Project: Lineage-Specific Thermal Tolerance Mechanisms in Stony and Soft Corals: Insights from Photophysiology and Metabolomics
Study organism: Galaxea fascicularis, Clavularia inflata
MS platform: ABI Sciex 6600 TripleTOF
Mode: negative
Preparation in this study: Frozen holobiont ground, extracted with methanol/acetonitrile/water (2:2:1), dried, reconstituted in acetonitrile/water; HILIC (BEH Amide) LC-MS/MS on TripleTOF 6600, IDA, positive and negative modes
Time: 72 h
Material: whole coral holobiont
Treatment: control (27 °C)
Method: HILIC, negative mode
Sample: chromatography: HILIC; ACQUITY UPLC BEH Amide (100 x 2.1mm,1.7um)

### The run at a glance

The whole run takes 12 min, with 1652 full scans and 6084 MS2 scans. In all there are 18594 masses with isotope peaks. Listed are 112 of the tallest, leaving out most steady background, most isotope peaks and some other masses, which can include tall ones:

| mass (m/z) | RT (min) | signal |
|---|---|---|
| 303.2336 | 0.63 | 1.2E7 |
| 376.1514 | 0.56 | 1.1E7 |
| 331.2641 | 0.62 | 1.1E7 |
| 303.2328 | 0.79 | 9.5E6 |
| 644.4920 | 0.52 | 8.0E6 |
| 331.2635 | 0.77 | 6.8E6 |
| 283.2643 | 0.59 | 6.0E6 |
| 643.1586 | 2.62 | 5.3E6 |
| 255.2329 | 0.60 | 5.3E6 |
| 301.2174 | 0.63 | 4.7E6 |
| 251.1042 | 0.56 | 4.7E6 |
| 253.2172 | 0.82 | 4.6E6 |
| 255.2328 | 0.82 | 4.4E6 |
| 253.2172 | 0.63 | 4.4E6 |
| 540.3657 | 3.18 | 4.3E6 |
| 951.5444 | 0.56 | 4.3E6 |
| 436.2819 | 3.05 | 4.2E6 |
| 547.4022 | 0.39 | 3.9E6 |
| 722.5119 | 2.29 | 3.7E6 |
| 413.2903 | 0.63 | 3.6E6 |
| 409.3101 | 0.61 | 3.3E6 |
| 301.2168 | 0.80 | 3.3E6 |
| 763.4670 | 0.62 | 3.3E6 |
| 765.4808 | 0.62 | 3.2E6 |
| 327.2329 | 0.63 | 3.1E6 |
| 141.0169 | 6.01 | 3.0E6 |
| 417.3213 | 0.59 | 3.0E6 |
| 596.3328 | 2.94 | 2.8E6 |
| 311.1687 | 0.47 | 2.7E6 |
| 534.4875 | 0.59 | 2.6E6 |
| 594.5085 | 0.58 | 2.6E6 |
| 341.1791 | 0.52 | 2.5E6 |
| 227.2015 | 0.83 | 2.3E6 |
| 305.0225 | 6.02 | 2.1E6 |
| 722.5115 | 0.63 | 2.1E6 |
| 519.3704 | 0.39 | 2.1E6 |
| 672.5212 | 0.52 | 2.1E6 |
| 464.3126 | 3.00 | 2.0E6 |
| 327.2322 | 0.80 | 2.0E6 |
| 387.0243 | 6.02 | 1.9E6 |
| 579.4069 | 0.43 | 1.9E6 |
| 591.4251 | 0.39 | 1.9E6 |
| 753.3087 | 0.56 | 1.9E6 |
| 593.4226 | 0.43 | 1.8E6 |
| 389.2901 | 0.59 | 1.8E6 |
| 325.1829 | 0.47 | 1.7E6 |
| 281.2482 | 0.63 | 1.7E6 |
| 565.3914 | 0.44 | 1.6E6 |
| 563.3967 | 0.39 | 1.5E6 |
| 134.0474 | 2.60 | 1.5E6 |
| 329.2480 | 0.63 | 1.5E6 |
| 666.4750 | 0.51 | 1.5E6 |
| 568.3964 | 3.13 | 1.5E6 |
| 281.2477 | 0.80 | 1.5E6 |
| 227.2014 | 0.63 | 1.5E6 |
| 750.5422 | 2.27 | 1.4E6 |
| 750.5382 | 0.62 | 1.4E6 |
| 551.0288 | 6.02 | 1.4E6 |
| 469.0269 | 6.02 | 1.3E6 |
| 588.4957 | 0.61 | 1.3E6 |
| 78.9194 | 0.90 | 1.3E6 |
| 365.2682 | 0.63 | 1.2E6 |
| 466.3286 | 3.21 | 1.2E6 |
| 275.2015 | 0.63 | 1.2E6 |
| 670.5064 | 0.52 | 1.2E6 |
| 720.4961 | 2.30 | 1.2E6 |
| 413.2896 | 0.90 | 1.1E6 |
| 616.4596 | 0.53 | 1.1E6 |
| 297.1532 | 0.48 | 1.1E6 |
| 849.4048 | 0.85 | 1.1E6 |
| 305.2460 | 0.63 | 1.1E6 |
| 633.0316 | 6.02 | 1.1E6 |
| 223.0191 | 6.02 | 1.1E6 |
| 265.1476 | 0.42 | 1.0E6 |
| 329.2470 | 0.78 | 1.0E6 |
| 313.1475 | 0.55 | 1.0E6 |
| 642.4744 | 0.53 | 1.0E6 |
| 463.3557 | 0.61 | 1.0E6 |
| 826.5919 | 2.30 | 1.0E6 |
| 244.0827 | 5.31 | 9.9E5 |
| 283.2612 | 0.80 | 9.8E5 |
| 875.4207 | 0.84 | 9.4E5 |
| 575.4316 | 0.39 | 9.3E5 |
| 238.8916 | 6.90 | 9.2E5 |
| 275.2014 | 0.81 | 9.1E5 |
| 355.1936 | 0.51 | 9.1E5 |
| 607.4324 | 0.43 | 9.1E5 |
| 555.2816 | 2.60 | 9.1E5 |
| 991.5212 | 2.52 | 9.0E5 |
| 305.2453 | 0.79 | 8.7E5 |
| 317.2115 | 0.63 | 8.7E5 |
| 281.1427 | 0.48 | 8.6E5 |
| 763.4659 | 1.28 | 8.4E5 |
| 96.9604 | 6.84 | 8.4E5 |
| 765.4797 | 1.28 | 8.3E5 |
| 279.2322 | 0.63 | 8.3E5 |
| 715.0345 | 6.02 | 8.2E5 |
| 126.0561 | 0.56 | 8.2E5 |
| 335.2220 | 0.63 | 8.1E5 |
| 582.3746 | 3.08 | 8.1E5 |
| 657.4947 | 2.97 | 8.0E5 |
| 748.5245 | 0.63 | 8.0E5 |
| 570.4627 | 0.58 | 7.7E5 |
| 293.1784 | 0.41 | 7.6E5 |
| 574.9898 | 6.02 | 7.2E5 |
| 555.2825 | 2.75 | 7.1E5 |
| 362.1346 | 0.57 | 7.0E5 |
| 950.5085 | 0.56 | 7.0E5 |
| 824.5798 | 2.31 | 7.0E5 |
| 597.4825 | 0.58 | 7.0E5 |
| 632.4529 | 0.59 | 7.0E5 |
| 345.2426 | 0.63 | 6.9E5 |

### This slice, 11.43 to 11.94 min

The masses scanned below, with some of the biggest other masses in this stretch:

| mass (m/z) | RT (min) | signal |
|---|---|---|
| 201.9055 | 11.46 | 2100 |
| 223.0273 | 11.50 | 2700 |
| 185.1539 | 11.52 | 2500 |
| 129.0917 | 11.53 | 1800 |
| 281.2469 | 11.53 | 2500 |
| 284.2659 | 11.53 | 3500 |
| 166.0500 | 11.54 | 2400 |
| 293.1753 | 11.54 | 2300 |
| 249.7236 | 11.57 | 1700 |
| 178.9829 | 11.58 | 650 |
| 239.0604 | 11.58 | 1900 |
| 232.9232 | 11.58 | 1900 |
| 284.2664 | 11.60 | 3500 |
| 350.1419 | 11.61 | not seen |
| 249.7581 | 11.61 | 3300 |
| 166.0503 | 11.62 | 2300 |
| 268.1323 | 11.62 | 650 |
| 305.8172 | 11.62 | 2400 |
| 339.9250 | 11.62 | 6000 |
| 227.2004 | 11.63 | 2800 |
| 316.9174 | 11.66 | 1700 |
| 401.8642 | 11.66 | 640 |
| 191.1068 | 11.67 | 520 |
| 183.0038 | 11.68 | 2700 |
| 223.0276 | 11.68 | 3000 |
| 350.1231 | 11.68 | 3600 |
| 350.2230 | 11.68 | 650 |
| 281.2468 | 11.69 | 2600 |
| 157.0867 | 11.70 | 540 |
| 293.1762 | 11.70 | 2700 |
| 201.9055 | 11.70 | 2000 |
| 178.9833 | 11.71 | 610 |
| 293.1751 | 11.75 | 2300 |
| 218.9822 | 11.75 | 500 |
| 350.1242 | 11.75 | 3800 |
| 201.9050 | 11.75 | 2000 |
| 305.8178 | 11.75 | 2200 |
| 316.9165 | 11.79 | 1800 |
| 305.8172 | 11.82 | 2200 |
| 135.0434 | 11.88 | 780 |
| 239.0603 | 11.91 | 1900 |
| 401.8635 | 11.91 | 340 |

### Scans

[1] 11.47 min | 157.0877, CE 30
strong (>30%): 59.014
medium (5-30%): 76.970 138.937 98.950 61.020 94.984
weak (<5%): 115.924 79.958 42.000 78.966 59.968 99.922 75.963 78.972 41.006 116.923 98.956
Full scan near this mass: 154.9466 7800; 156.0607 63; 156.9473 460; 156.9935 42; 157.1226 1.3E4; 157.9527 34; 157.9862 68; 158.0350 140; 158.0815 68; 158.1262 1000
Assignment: Ion C8H13O3-, likely [M-H]- of C8H14O3; structure open. (p = 0.70) The spectrum may be mixed.
Fragment ions:
- 59.014 C2H3O2- loss of C6H10O

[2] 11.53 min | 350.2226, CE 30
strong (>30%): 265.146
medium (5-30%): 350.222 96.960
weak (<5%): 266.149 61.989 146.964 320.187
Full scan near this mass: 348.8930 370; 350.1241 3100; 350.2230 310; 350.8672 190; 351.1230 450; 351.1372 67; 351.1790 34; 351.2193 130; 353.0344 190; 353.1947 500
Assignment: Tentative composition C22H28N3O-. (p = 0.68) The spectrum may be mixed.
Fragment ions:
- 265.146 C18H19NO-•
- 350.222 C22H28N3O- (precursor)

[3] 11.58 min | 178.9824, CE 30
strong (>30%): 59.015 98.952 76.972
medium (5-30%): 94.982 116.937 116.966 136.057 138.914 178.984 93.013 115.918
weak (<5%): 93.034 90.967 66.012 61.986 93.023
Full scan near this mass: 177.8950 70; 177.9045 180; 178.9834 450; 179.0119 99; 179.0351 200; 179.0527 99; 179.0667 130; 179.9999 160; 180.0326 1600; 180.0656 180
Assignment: Likely inorganic or metal-containing ion. (p = 0.80) The spectrum may be mixed.

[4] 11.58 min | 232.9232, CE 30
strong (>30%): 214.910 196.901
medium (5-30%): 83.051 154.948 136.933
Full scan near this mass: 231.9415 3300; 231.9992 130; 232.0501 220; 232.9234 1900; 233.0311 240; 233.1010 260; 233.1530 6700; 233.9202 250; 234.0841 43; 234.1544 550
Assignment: Likely inorganic or metal-containing ion. (p = 0.80) The spectrum may be mixed.

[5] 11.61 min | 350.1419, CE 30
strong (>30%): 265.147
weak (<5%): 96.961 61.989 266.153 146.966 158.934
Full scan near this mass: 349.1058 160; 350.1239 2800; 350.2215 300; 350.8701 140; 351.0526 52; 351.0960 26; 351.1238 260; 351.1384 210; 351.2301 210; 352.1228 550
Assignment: Candidate ion formulas, none certain: C18H24NO4S- 0.74. The first would be C18H25NO4S as [M-H]-.

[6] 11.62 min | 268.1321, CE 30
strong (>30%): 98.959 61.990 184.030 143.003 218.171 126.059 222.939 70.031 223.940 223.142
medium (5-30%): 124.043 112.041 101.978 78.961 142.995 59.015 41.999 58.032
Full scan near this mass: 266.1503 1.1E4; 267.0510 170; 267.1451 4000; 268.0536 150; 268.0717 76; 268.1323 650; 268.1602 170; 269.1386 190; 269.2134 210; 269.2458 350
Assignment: Fragments with one fitting formula: 112.041 C5H6NO2-, 70.031 C3H4NO-, 59.015 C2H3O2-.

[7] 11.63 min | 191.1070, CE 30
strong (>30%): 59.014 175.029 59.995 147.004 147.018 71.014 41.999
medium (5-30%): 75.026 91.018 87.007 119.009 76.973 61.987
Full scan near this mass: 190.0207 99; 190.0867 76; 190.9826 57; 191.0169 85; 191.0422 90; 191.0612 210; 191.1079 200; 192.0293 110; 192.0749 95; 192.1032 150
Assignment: Tentative composition C12H15O2-. Much of the strong signal is not assigned to this ion. The spectrum may be mixed.

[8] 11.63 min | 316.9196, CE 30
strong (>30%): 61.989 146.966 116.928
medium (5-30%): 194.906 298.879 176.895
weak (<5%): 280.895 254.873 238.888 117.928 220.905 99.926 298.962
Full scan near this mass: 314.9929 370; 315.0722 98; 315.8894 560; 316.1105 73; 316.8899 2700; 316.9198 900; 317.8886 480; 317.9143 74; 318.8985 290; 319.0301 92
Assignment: Likely salt cluster ion: N4O12Na3-. (p = 0.85) The spectrum may be mixed.

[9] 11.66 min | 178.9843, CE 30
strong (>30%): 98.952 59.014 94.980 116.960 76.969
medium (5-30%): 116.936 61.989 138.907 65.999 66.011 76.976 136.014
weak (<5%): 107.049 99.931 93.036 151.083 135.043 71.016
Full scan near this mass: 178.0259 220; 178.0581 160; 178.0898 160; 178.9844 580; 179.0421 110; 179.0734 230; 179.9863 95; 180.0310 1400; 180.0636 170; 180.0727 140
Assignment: Likely inorganic or metal-containing ion. (p = 0.80)

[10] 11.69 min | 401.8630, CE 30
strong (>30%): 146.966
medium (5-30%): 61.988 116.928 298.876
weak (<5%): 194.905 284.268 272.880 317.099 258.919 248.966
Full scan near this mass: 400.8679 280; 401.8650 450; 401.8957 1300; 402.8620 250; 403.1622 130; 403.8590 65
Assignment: Likely inorganic or metal-containing ion. (p = 0.80) The spectrum may be mixed.

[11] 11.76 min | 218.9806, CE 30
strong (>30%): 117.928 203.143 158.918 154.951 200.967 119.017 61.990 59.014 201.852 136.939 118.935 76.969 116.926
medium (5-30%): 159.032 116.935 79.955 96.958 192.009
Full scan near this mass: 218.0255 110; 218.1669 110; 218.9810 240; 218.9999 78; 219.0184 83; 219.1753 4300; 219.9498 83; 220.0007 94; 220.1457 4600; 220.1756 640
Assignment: Fragments with one fitting formula: 59.014 C2H3O2-. The spectrum may be mixed.

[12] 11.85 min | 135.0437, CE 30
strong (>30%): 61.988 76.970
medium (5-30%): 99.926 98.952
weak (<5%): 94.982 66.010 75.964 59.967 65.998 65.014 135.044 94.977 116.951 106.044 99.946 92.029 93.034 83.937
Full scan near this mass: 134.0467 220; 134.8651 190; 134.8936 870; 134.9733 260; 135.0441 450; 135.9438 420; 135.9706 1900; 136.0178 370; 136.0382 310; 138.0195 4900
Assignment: Tentative composition C8H7O2-. This scan alone may not settle the call. Much of the strong signal is not assigned to this ion. The spectrum may be mixed.

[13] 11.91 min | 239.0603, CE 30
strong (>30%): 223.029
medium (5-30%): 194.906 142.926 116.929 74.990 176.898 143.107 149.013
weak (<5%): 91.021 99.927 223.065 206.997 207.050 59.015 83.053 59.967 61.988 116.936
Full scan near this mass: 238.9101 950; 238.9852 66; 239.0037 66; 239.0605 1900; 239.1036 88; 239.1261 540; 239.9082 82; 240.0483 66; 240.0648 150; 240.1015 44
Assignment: Candidate ion formulas, none certain: C9H11N4O2S- 0.33; C8H15O6S- 0.13.

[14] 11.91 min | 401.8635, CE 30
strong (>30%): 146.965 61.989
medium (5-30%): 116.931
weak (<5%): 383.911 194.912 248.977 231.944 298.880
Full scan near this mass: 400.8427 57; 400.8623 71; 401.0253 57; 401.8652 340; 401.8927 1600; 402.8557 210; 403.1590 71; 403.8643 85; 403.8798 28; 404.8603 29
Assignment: Likely inorganic or metal-containing ion. (p = 0.80) The spectrum may be mixed.

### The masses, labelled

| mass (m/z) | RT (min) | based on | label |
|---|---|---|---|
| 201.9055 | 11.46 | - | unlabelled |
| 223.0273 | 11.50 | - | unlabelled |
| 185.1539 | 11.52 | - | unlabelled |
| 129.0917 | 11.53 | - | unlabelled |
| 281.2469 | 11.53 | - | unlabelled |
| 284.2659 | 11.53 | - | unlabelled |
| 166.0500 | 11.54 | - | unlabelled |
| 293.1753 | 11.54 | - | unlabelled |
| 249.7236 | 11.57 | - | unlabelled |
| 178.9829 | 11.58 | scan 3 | probably an inorganic or metal-containing ion |
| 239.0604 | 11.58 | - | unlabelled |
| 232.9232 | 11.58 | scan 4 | probably an inorganic or metal-containing ion |
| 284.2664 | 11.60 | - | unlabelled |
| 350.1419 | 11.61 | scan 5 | unlabelled |
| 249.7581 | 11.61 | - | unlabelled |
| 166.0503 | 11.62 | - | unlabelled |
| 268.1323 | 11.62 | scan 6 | unlabelled |
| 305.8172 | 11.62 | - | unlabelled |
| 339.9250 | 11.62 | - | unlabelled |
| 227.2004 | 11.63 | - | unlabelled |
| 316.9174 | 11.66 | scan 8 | probably a salt cluster ion |
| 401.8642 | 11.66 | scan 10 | probably an inorganic or metal-containing ion |
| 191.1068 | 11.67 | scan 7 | tentatively C12H15O2- (the spectrum may be mixed) |
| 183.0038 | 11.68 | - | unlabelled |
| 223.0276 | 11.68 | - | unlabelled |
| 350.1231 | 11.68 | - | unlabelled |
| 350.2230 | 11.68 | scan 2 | tentatively C22H28N3O- (the spectrum may be mixed) |
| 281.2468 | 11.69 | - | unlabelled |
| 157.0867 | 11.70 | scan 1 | probably C8H14O3 [M-H]- (the spectrum may be mixed) |
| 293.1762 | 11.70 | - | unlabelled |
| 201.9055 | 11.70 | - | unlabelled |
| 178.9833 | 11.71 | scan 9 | probably an inorganic or metal-containing ion |
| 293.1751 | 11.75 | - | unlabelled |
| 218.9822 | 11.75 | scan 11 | unlabelled |
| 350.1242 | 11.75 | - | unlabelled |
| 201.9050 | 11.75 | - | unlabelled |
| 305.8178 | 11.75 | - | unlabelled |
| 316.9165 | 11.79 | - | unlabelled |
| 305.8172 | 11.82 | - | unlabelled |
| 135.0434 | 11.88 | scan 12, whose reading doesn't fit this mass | unlabelled |
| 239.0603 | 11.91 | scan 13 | unlabelled |
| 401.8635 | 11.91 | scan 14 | probably an inorganic or metal-containing ion |